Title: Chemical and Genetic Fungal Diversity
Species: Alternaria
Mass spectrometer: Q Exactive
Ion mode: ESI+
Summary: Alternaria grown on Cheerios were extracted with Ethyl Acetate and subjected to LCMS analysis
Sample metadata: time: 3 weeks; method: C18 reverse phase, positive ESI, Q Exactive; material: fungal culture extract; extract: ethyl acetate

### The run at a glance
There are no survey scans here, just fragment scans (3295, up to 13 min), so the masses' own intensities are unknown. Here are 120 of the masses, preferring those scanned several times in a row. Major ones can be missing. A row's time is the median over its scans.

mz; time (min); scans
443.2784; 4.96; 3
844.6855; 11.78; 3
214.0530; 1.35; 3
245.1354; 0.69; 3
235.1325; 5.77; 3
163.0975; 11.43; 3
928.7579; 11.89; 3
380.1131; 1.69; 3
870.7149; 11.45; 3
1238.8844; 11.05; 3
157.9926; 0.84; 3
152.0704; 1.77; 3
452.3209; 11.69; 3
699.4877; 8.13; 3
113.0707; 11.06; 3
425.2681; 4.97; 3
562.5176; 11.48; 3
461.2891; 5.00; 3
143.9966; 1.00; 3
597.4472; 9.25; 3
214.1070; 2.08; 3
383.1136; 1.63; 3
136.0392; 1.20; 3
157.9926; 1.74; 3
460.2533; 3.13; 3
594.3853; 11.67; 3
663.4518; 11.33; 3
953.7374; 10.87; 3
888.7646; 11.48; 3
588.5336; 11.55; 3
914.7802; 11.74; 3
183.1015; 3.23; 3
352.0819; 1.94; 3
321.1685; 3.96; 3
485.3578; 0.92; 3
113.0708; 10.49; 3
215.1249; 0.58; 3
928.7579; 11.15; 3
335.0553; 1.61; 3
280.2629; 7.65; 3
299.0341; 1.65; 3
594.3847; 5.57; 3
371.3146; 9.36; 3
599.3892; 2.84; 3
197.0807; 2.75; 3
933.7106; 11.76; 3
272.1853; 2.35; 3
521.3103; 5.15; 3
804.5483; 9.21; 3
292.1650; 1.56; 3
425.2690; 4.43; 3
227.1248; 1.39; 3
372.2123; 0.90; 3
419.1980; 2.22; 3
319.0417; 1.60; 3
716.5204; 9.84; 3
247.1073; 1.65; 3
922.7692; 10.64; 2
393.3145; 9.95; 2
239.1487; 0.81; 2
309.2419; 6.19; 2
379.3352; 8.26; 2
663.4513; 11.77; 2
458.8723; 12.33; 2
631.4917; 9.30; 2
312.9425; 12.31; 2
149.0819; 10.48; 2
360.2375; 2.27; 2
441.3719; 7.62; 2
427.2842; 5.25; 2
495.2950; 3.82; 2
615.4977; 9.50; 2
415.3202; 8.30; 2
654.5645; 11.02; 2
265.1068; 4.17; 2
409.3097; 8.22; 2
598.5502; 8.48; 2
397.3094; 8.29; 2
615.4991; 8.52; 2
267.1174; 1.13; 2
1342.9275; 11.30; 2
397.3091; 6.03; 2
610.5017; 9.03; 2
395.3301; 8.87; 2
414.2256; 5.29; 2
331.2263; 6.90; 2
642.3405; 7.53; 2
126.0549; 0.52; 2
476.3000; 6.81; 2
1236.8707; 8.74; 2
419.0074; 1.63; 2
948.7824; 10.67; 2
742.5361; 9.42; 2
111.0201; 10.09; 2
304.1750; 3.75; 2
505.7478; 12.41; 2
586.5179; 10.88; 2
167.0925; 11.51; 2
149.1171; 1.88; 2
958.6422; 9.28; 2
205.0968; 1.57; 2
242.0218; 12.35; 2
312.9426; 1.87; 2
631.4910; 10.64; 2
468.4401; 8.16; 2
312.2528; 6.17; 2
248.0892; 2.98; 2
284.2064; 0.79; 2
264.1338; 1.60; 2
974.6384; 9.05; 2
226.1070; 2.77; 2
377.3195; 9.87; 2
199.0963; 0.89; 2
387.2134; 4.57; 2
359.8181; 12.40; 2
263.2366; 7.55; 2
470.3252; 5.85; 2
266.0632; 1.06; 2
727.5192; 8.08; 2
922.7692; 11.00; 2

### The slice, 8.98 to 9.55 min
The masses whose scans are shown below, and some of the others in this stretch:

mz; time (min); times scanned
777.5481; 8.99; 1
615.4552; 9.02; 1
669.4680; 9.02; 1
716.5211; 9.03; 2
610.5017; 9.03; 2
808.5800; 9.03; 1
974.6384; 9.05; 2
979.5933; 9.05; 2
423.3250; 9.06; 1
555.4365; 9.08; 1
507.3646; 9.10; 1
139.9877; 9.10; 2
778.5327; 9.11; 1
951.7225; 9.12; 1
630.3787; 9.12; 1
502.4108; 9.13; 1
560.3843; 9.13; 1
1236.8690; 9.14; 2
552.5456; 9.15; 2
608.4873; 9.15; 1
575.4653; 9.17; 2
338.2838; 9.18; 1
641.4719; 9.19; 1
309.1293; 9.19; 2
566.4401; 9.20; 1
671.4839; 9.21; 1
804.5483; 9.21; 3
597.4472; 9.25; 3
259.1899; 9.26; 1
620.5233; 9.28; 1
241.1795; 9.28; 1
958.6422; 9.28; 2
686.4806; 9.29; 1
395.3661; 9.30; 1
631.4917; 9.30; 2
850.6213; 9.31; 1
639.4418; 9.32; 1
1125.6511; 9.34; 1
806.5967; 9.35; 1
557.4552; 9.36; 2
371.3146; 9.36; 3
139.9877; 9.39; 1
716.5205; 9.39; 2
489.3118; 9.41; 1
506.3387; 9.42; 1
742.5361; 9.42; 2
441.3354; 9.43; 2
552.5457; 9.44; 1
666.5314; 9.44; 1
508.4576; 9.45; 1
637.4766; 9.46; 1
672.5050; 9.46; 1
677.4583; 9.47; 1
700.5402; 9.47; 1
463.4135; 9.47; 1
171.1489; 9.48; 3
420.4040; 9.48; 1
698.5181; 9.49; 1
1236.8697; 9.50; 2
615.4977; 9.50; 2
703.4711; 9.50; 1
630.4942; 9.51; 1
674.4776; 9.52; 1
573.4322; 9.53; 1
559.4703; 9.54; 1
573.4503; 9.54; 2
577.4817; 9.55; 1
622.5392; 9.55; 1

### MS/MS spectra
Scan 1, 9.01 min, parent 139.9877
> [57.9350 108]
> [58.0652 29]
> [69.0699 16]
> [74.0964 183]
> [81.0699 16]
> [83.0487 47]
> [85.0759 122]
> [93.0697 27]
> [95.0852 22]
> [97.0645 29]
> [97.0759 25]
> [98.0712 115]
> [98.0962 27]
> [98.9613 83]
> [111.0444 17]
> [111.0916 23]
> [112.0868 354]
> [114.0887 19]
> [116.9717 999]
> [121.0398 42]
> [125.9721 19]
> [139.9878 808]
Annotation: Unassigned.

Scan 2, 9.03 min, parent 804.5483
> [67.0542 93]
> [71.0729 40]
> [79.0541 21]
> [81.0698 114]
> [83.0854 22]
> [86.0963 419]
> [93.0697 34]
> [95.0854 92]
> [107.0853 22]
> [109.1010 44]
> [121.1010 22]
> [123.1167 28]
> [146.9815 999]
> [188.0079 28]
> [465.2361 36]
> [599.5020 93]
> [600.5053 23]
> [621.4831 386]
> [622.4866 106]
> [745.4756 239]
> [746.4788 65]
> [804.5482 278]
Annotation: Tentatively the lipid PC 36:4 (C44H80NO8P, [M+Na]+).
Assigned peaks: m/z 804.5482 C44H80NNaO8P+ precursor; m/z 745.4756 C41H71NaO8P+ (loss of C3H9N); m/z 146.9815 C2H5NaO4P+; m/z 109.1010 C8H13+; m/z 95.0854 C7H11+; m/z 86.0963 C5H12N+; m/z 81.0698 C6H9+; m/z 67.0542 C5H7+

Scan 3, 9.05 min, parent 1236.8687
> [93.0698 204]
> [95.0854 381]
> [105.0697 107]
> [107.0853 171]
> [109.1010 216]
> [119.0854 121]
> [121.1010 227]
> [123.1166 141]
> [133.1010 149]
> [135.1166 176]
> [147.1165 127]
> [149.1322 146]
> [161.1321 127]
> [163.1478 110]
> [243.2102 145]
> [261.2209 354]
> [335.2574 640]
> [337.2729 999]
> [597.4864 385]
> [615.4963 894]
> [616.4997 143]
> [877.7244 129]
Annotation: By mass alone: 163.1478 C12H19+, 161.1321 C12H17+, 149.1322 C11H17+, 147.1165 C11H15+, 135.1166 C10H15+, 133.1010 C10H13+, 123.1166 C9H15+, 121.1010 C9H13+, 119.0854 C9H11+, 109.1010 C8H13+, 107.0853 C8H11+, 105.0697 C8H9+, 95.0854 C7H11+, 93.0698 C7H9+.

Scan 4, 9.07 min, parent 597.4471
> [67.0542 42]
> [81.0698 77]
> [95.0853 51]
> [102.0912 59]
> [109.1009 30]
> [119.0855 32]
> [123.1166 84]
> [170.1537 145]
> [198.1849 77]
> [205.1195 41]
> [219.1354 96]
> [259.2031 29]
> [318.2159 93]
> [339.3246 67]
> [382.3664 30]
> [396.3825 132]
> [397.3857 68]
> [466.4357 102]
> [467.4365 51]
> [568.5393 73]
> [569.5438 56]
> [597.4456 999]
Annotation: C36H62NaO5+; most likely C36H62O5 as [M+Na]+. No structure assigned.
Assigned peaks: m/z 597.4456 C36H62NaO5+ precursor; m/z 339.3246 C22H43O2+; m/z 259.2031 C16H28NaO+; m/z 219.1354 C12H20NaO2+; m/z 205.1195 C11H18NaO2+; m/z 123.1166 C9H15+; m/z 119.0855 C9H11+; m/z 109.1009 C8H13+; m/z 95.0853 C7H11+; m/z 81.0698 C6H9+; m/z 67.0542 C5H7+
Candidates for C36H62O5 [M+Na]+, with the chance of each: CCCCCC=CCC=CCCCCCCCC(=O)OOOC(=O)CCCCCCCC=CCC=CCCCCC (0.11); none of these (0.89)

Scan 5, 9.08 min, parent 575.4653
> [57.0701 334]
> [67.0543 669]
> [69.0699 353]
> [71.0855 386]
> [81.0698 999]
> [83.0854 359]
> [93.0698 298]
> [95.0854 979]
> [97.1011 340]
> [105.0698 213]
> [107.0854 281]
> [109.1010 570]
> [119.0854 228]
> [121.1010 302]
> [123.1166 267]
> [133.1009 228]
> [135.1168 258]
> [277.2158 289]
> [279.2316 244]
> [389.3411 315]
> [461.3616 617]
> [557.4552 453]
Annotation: Comes out with scan 4, and together they fit one molecule, C36H62O5, as [M+Na]+ there and [M+H]+ here. The ion is then C36H63O5+.
Assigned peaks: m/z 557.4552 C36H61O4+ (loss of H2O); m/z 461.3616 C29H49O4+ (loss of C7H14O); m/z 389.3411 C26H45O2+ (loss of C10H18O3); m/z 279.2316 C18H31O2+; m/z 277.2158 C18H29O2+; m/z 135.1168 C10H15+; m/z 133.1009 C10H13+; m/z 123.1166 C9H15+; m/z 121.1010 C9H13+; m/z 119.0854 C9H11+; m/z 109.1010 C8H13+; m/z 107.0854 C8H11+; m/z 105.0698 C8H9+; m/z 97.1011 C7H13+; m/z 95.0854 C7H11+; m/z 93.0698 C7H9+; m/z 83.0854 C6H11+; m/z 81.0698 C6H9+; m/z 71.0855 C5H11+; m/z 69.0699 C5H9+; m/z 67.0543 C5H7+; m/z 57.0701 C4H9+

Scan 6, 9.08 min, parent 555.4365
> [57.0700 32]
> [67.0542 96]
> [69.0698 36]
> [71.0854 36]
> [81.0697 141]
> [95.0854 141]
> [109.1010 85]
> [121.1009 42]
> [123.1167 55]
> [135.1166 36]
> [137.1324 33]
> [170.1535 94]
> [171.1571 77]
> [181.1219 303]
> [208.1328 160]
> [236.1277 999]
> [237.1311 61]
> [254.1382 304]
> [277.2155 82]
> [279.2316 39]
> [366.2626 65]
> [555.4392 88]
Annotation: Tentative composition C34H60NaO4+. This ion alone may not settle the call. Some main peaks are unassigned, so the spectrum may be mixed.

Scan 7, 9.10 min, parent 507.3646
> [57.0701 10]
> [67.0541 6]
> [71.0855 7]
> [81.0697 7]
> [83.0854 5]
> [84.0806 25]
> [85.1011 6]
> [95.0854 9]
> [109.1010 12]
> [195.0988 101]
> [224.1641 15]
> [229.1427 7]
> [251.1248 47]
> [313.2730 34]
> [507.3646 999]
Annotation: By mass alone: 109.1010 C8H13+, 95.0854 C7H11+, 85.1011 C6H13+, 84.0806 C5H10N+, 81.0697 C6H9+, 71.0855 C5H11+, 67.0541 C5H7+, 57.0701 C4H9+.

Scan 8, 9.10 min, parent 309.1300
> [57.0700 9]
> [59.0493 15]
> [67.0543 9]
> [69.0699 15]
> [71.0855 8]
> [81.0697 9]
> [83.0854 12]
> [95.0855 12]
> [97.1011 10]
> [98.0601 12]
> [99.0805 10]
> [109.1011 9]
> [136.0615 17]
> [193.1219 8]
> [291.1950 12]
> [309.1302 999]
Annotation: Tentative composition C14H22NaO6+.
Assigned peaks: m/z 309.1302 C14H22NaO6+ precursor; m/z 193.1219 C12H17O2+ (loss of C2H5NaO4); m/z 109.1011 C8H13+; m/z 99.0805 C6H11O+; m/z 97.1011 C7H13+; m/z 95.0855 C7H11+; m/z 83.0854 C6H11+; m/z 81.0697 C6H9+; m/z 71.0855 C5H11+; m/z 69.0699 C5H9+; m/z 67.0543 C5H7+; m/z 59.0493 C3H7O+; m/z 57.0700 C4H9+

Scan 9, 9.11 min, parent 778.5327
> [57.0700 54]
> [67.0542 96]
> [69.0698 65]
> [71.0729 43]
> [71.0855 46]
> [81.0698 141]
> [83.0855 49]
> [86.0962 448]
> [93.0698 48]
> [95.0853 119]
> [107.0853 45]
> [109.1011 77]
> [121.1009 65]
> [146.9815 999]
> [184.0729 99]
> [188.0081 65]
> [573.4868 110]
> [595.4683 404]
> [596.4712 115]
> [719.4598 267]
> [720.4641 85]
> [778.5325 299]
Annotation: Lipid PC 34:3 (C42H78NO8P, [M+Na]+); chains and positions are not fixed.
Assigned peaks: m/z 778.5325 C42H78NNaO8P+ precursor; m/z 719.4598 C39H69NaO8P+ (loss of C3H9N); m/z 573.4868 C37H65O4+; m/z 188.0081 C4H8NNaO4P+; m/z 146.9815 C2H5NaO4P+; m/z 121.1009 C9H13+; m/z 109.1011 C8H13+; m/z 107.0853 C8H11+; m/z 95.0853 C7H11+; m/z 93.0698 C7H9+; m/z 86.0962 C5H12N+; m/z 83.0855 C6H11+; m/z 81.0698 C6H9+; m/z 71.0855 C5H11+; m/z 69.0698 C5H9+; m/z 67.0542 C5H7+; m/z 57.0700 C4H9+

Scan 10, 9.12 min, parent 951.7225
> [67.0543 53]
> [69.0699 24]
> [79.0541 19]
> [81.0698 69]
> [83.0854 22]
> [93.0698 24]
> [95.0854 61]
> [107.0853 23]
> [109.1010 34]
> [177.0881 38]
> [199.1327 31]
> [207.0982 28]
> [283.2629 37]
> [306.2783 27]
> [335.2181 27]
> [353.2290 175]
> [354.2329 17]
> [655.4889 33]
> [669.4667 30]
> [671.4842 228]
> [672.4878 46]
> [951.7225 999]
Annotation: Tentative composition C57H100NaO9+.
Assigned peaks: m/z 951.7225 C57H100NaO9+ precursor; m/z 671.4842 C39H68NaO7+; m/z 655.4889 C39H68NaO6+; m/z 353.2290 C18H34NaO5+; m/z 335.2181 C18H32NaO4+; m/z 283.2629 C18H35O2+; m/z 207.0982 C10H16NaO3+; m/z 199.1327 C11H19O3+; m/z 177.0881 C9H14NaO2+; m/z 109.1010 C8H13+; m/z 107.0853 C8H11+; m/z 95.0854 C7H11+; m/z 93.0698 C7H9+; m/z 83.0854 C6H11+; m/z 81.0698 C6H9+; m/z 79.0541 C6H7+; m/z 69.0699 C5H9+; m/z 67.0543 C5H7+

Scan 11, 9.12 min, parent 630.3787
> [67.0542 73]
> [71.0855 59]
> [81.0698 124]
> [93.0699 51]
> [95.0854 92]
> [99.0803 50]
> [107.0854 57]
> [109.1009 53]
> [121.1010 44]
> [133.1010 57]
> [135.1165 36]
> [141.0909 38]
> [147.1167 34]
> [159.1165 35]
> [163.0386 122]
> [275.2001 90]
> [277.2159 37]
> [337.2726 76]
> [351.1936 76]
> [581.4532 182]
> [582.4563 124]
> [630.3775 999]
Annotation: By mass alone: 159.1165 C12H15+, 147.1167 C11H15+, 141.0909 C8H13O2+, 135.1165 C10H15+, 133.1010 C10H13+, 121.1010 C9H13+, 109.1009 C8H13+, 107.0854 C8H11+, 99.0803 C6H11O+, 95.0854 C7H11+, 93.0699 C7H9+, 81.0698 C6H9+, 71.0855 C5H11+, 67.0542 C5H7+.

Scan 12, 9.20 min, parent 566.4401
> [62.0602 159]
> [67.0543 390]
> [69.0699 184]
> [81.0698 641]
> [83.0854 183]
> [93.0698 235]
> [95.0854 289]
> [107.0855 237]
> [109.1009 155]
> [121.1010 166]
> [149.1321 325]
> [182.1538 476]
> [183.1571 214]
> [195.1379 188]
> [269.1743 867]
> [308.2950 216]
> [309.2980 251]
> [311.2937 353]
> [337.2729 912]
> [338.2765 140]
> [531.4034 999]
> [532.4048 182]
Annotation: Composition C33H60NO6+; not identified further.
Assigned peaks: m/z 531.4034 C33H55O5+ (loss of H2O + NH3); m/z 337.2729 C21H37O3+; m/z 311.2937 C20H39O2+; m/z 308.2950 C20H38NO+; m/z 269.1743 C15H25O4+; m/z 195.1379 C12H19O2+; m/z 182.1538 C11H20NO+; m/z 149.1321 C11H17+; m/z 121.1010 C9H13+; m/z 109.1009 C8H13+; m/z 107.0855 C8H11+; m/z 95.0854 C7H11+; m/z 93.0698 C7H9+; m/z 83.0854 C6H11+; m/z 81.0698 C6H9+; m/z 69.0699 C5H9+; m/z 67.0543 C5H7+

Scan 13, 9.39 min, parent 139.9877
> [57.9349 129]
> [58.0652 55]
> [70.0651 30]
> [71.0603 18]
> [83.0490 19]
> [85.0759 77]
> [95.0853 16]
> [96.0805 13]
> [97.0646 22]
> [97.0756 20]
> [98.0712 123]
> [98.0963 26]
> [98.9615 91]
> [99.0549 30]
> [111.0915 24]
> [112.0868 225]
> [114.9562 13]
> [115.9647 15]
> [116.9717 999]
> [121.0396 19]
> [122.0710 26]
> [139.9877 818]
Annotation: No confident match or formula.

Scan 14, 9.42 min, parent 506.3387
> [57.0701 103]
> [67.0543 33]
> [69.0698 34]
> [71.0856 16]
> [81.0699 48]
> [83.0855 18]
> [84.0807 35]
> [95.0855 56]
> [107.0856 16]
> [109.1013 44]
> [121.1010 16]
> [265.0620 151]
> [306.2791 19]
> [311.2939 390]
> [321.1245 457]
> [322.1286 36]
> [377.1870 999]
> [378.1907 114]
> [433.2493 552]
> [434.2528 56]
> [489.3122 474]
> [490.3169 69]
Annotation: Tentative composition C29H49NO4P+.
Assigned peaks: m/z 489.3122 C29H46O4P+ (loss of NH3); m/z 433.2493 C25H38O4P+ (loss of C4H11N); m/z 377.1870 C21H30O4P+ (loss of C8H19N); m/z 321.1245 C17H22O4P+ (loss of C12H27N); m/z 265.0620 C13H14O4P+; m/z 109.1013 C8H13+; m/z 95.0855 C7H11+; m/z 81.0699 C6H9+; m/z 57.0701 C4H9+

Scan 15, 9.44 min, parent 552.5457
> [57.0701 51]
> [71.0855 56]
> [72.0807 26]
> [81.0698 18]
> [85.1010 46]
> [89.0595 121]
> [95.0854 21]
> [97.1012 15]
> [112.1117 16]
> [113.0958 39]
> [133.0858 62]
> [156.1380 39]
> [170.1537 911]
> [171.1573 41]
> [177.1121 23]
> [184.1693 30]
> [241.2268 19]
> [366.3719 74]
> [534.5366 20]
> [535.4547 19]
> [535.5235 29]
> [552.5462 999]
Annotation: C34H70N3O2+; most likely C34H69N3O2 as [M+H]+. No structure assigned. Class: Fatty Acyls.
Assigned peaks: m/z 552.5462 C34H70N3O2+ precursor; m/z 366.3719 C24H48NO+ (loss of C10H22N2O); m/z 170.1537 C10H20NO+; m/z 156.1380 C9H18NO+; m/z 113.0958 C7H13O+; m/z 85.1010 C6H13+; m/z 71.0855 C5H11+; m/z 57.0701 C4H9+
Candidates for C34H69N3O2 [M+H]+, with the chance of each: CCCCCCCCCCCCCCCCCCCC(=O)NCCCCNCCCNC(=O)CCCCCC (in silico) (0.12); none of these (0.88)

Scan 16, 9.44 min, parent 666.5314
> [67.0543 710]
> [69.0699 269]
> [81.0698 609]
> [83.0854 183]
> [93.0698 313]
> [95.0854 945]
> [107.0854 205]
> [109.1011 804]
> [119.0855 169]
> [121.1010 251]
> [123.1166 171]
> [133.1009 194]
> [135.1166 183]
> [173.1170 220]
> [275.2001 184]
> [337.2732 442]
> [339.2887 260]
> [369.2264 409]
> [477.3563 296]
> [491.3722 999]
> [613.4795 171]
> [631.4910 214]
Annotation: Tentative composition C39H72NO7+. This ion alone may not settle the call.
Assigned peaks: m/z 631.4910 C39H67O6+ (loss of H2O + NH3); m/z 491.3722 C30H51O5+ (loss of C9H21NO2); m/z 477.3563 C29H49O5+ (loss of C10H23NO2); m/z 369.2264 C20H33O6+; m/z 339.2887 C21H39O3+; m/z 337.2732 C21H37O3+; m/z 275.2001 C18H27O2+; m/z 173.1170 C9H17O3+; m/z 135.1166 C10H15+; m/z 133.1009 C10H13+; m/z 123.1166 C9H15+; m/z 121.1010 C9H13+; m/z 119.0855 C9H11+; m/z 109.1011 C8H13+; m/z 107.0854 C8H11+; m/z 95.0854 C7H11+; m/z 93.0698 C7H9+; m/z 83.0854 C6H11+; m/z 81.0698 C6H9+; m/z 69.0699 C5H9+; m/z 67.0543 C5H7+

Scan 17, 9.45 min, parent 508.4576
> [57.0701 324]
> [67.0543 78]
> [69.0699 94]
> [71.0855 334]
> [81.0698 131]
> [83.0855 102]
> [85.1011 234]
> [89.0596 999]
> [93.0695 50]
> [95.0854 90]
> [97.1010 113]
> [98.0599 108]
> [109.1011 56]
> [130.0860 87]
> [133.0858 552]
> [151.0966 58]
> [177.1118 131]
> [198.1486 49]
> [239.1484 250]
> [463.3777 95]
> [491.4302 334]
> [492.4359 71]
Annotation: Tentatively 2-[2-[2-[2-(2-octadecoxyethoxy)ethoxy]ethoxy]ethoxy]ethanol, CCCCCCCCCCCCCCCCCCOCCOCCOCCOCCOCCO or a related isomer (C28H58O6, [M+NH4]+). Class: Organooxygen compounds.
Assigned peaks: m/z 491.4302 C28H59O6+ (loss of NH3); m/z 239.1484 C10H23O6+; m/z 198.1486 C11H20NO2+; m/z 151.0966 C6H15O4+; m/z 109.1011 C8H13+; m/z 97.1010 C7H13+; m/z 95.0854 C7H11+; m/z 93.0695 C7H9+; m/z 85.1011 C6H13+; m/z 83.0855 C6H11+; m/z 81.0698 C6H9+; m/z 71.0855 C5H11+; m/z 69.0699 C5H9+; m/z 67.0543 C5H7+; m/z 57.0701 C4H9+

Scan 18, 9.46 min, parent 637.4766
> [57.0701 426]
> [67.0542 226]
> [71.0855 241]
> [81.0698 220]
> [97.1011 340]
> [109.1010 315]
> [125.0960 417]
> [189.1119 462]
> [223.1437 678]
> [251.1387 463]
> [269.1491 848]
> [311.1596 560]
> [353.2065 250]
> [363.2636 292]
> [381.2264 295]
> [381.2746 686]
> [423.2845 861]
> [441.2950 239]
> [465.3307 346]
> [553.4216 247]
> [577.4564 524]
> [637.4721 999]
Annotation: Neutral losses: C2H4O2 to 577.4564. By mass alone: 125.0960 C8H13O+, 109.1010 C8H13+, 97.1011 C7H13+, 81.0698 C6H9+, 71.0855 C5H11+, 67.0542 C5H7+, 57.0701 C4H9+. Tentative formulas, best first: C36H65N2O7+ 0.31.

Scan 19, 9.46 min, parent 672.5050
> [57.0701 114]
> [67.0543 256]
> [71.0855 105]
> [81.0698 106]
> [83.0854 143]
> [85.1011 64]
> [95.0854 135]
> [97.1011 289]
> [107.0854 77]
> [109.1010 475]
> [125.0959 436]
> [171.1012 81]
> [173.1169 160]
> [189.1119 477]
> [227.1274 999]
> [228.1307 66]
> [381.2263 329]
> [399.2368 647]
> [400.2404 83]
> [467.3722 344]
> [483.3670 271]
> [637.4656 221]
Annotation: Tentative composition C37H70NO9+.
Assigned peaks: m/z 637.4656 C37H65O8+ (loss of H2O + NH3); m/z 483.3670 C28H51O6+ (loss of C9H19NO3); m/z 467.3722 C28H51O5+; m/z 399.2368 C21H35O7+; m/z 227.1274 C12H19O4+; m/z 189.1119 C9H17O4+; m/z 173.1169 C9H17O3+; m/z 171.1012 C9H15O3+; m/z 125.0959 C8H13O+; m/z 109.1010 C8H13+; m/z 107.0854 C8H11+; m/z 97.1011 C7H13+; m/z 95.0854 C7H11+; m/z 85.1011 C6H13+; m/z 83.0854 C6H11+; m/z 81.0698 C6H9+; m/z 71.0855 C5H11+; m/z 67.0543 C5H7+; m/z 57.0701 C4H9+

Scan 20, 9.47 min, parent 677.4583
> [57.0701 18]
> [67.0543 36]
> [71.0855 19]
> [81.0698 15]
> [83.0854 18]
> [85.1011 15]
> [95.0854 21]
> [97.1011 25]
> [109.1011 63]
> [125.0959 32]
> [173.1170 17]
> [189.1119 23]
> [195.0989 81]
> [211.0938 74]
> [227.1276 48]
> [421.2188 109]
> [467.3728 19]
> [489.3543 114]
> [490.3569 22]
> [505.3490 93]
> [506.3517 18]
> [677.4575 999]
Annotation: Tentative composition C37H66NaO9+.
Assigned peaks: m/z 677.4575 C37H66NaO9+ precursor; m/z 505.3490 C28H50NaO6+ (loss of C9H16O3); m/z 489.3543 C28H50NaO5+ (loss of C9H16O4); m/z 467.3728 C28H51O5+; m/z 421.2188 C21H34NaO7+; m/z 227.1276 C12H19O4+; m/z 211.0938 C9H16NaO4+; m/z 195.0989 C9H16NaO3+; m/z 189.1119 C9H17O4+; m/z 173.1170 C9H17O3+; m/z 125.0959 C8H13O+; m/z 109.1011 C8H13+; m/z 97.1011 C7H13+; m/z 95.0854 C7H11+; m/z 85.1011 C6H13+; m/z 83.0854 C6H11+; m/z 81.0698 C6H9+; m/z 71.0855 C5H11+; m/z 67.0543 C5H7+; m/z 57.0701 C4H9+

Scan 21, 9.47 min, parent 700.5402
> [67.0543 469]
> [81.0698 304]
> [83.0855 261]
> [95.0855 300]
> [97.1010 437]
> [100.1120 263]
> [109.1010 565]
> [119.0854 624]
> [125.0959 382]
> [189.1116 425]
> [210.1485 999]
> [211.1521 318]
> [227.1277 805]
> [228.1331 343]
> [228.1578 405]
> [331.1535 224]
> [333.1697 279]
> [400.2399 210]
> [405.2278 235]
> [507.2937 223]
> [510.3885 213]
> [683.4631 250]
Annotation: By mass alone: 125.0959 C8H13O+, 119.0854 C9H11+, 109.1010 C8H13+, 100.1120 C6H14N+, 97.1010 C7H13+, 95.0855 C7H11+, 83.0855 C6H11+, 81.0698 C6H9+, 67.0543 C5H7+.

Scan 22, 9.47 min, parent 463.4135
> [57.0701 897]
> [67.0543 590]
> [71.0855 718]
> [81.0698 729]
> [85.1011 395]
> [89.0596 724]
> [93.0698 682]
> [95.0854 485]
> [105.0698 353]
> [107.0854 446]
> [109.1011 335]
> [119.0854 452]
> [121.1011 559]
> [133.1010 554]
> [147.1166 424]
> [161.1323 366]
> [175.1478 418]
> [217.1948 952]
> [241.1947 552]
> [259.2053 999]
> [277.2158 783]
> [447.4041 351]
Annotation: Tentative composition C30H55O3+.
Assigned peaks: m/z 277.2158 C18H29O2+ (loss of C12H26O); m/z 241.1947 C18H25+; m/z 217.1948 C16H25+; m/z 175.1478 C13H19+; m/z 161.1323 C12H17+; m/z 147.1166 C11H15+; m/z 133.1010 C10H13+; m/z 121.1011 C9H13+; m/z 119.0854 C9H11+; m/z 109.1011 C8H13+; m/z 107.0854 C8H11+; m/z 105.0698 C8H9+; m/z 95.0854 C7H11+; m/z 93.0698 C7H9+; m/z 85.1011 C6H13+; m/z 81.0698 C6H9+; m/z 71.0855 C5H11+; m/z 67.0543 C5H7+; m/z 57.0701 C4H9+

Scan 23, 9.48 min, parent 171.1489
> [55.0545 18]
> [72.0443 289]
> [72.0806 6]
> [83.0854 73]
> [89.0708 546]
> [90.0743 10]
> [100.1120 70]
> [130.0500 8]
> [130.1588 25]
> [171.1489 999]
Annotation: Tentatively 3-Cyclohexyl-1,1-dimethylurea, CN(C)C(=O)NC1CCCCC1 (C9H18N2O, [M+H]+).
Assigned peaks: m/z 171.1489 C9H19N2O+ precursor; m/z 100.1120 C6H14N+ (loss of C3H5NO); m/z 89.0708 C3H9N2O+ (loss of C6H10); m/z 83.0854 C6H11+ (loss of C3H8N2O); m/z 72.0443 C3H6NO+ (loss of C6H13N)
Candidates for C9H18N2O [M+H]+, with the chance of each: 3-Cyclohexyl-1,1-dimethylurea, CN(C)C(=O)NC1CCCCC1 (0.53); none of these (0.47)

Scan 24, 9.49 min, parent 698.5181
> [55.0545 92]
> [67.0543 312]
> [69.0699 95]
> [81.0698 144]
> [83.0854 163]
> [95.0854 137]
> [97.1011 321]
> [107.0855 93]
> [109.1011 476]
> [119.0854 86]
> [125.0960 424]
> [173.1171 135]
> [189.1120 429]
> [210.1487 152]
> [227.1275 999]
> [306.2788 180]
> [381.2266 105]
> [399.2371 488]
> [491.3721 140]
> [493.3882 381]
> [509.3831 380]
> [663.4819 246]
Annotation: Tentative composition C39H72NO9+.
Assigned peaks: m/z 663.4819 C39H67O8+ (loss of H2O + NH3); m/z 509.3831 C30H53O6+ (loss of C9H19NO3); m/z 493.3882 C30H53O5+; m/z 491.3721 C30H51O5+; m/z 399.2371 C21H35O7+; m/z 381.2266 C21H33O6+; m/z 306.2788 C20H36NO+; m/z 227.1275 C12H19O4+; m/z 210.1487 C12H20NO2+; m/z 189.1120 C9H17O4+; m/z 173.1171 C9H17O3+; m/z 125.0960 C8H13O+; m/z 119.0854 C9H11+; m/z 109.1011 C8H13+; m/z 107.0855 C8H11+; m/z 97.1011 C7H13+; m/z 95.0854 C7H11+; m/z 83.0854 C6H11+; m/z 81.0698 C6H9+; m/z 69.0699 C5H9+; m/z 67.0543 C5H7+; m/z 55.0545 C4H7+

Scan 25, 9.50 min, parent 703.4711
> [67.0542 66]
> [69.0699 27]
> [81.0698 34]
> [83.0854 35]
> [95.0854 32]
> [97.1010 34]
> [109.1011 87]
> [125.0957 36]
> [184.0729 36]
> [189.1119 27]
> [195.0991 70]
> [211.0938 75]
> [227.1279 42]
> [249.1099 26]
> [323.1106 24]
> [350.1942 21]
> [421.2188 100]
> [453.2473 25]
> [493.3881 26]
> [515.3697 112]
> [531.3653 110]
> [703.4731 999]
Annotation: By mass alone: 125.0957 C8H13O+, 109.1011 C8H13+, 97.1010 C7H13+, 95.0854 C7H11+, 83.0854 C6H11+, 81.0698 C6H9+, 69.0699 C5H9+, 67.0542 C5H7+.

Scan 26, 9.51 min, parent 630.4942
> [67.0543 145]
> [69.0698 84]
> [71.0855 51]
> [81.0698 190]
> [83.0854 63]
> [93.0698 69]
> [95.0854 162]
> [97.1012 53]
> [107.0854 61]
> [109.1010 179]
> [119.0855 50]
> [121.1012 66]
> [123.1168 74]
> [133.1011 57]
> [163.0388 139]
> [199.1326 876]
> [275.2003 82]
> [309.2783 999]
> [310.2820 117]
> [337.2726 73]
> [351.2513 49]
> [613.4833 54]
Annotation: By mass alone: 133.1011 C10H13+, 123.1168 C9H15+, 121.1012 C9H13+, 119.0855 C9H11+, 109.1010 C8H13+, 107.0854 C8H11+, 97.1012 C7H13+, 95.0854 C7H11+, 93.0698 C7H9+, 83.0854 C6H11+, 81.0698 C6H9+, 71.0855 C5H11+, 69.0698 C5H9+, 67.0543 C5H7+. Tentative formulas, best first: C35H68NO8+ 0.33.

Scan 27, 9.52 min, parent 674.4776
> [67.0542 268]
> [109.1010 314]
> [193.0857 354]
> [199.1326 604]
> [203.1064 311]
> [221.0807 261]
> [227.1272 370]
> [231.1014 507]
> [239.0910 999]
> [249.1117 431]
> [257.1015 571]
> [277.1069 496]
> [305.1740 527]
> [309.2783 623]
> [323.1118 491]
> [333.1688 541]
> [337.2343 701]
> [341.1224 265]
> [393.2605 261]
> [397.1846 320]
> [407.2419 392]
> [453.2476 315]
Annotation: By mass alone: 109.1010 C8H13+, 67.0542 C5H7+.

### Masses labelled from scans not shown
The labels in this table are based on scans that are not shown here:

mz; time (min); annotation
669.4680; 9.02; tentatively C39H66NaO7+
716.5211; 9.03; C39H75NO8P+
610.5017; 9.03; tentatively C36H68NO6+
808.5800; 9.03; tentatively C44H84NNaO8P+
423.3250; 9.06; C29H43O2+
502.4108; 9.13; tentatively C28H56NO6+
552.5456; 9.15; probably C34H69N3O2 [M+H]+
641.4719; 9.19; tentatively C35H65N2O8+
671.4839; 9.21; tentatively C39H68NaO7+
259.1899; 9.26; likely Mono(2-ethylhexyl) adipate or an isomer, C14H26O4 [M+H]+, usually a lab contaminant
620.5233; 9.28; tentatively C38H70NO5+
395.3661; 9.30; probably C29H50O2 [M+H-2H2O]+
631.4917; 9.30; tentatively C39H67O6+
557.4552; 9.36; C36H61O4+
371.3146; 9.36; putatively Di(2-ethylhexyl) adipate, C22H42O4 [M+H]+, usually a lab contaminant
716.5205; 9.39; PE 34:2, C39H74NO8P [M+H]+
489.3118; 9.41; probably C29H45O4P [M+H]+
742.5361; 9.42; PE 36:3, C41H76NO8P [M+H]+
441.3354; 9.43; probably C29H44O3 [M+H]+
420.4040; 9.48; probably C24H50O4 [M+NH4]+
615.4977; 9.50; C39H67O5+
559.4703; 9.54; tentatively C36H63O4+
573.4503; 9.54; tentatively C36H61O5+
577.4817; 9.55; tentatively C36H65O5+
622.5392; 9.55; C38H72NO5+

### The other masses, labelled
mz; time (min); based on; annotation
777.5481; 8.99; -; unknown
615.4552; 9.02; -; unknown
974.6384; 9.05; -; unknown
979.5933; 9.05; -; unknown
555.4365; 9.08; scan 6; tentatively C34H60NaO4+ (the spectrum may be mixed)
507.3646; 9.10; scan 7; unknown
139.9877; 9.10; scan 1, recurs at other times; unknown (perhaps background, or a peak's tail)
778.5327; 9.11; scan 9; PC 34:3, C42H78NO8P [M+Na]+
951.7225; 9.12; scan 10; tentatively C57H100NaO9+
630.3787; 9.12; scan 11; unknown
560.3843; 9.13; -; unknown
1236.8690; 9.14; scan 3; unknown
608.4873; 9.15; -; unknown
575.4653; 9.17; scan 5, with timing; probably [M+H]+ of the molecule that gives 597.4472 (C36H62O5)
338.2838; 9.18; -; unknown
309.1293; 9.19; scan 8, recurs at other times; tentatively C14H22NaO6+ (perhaps background, or a peak's tail)
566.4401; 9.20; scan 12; C33H60NO6+
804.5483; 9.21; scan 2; tentatively PC 36:4, C44H80NO8P [M+Na]+
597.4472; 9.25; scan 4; probably C36H62O5 [M+Na]+
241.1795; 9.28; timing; probably [M+H-H2O]+ of the molecule that gives 259.1899 (likely Mono(2-ethylhexyl) adipate or an isomer), usually a lab contaminant
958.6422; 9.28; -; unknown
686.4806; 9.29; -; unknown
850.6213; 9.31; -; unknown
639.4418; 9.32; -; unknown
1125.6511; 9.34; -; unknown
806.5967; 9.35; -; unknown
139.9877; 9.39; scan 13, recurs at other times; unknown (perhaps background, or a peak's tail)
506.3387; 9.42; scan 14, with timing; probably [M+NH4]+ of the molecule that gives 489.3118 (C29H45O4P)
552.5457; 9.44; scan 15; probably C34H69N3O2 [M+H]+
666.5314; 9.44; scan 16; tentatively C39H72NO7+
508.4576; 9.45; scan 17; tentatively 2-[2-[2-[2-(2-octadecoxyethoxy)ethoxy]ethoxy]ethoxy]ethanol or an isomer, C28H58O6 [M+NH4]+, usually a lab contaminant
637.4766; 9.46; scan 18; unknown
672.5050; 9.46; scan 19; tentatively C37H70NO9+
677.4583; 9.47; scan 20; tentatively C37H66NaO9+
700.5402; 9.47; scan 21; unknown
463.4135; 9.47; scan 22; tentatively C30H55O3+
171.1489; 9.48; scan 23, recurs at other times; tentatively 3-Cyclohexyl-1,1-dimethylurea, C9H18N2O [M+H]+ (perhaps background, or a peak's tail)
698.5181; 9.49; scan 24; tentatively C39H72NO9+
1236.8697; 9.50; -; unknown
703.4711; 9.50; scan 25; unknown
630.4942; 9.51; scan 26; unknown
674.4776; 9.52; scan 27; unknown
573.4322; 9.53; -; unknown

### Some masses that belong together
- At 9.25 min, 2 masses probably come from one molecule, C36H62O5: 597.4472 [M+Na]+ and 575.4653 [M+H]+.
- At 9.26 min, 2 masses probably come from one molecule, likely Mono(2-ethylhexyl) adipate or an isomer (C14H26O4), usually a lab contaminant: 259.1899 [M+H]+ and 241.1795 [M+H-H2O]+.
- At 9.41 min, 2 masses probably come from one molecule, C29H45O4P: 489.3118 [M+H]+ and 506.3387 [M+NH4]+.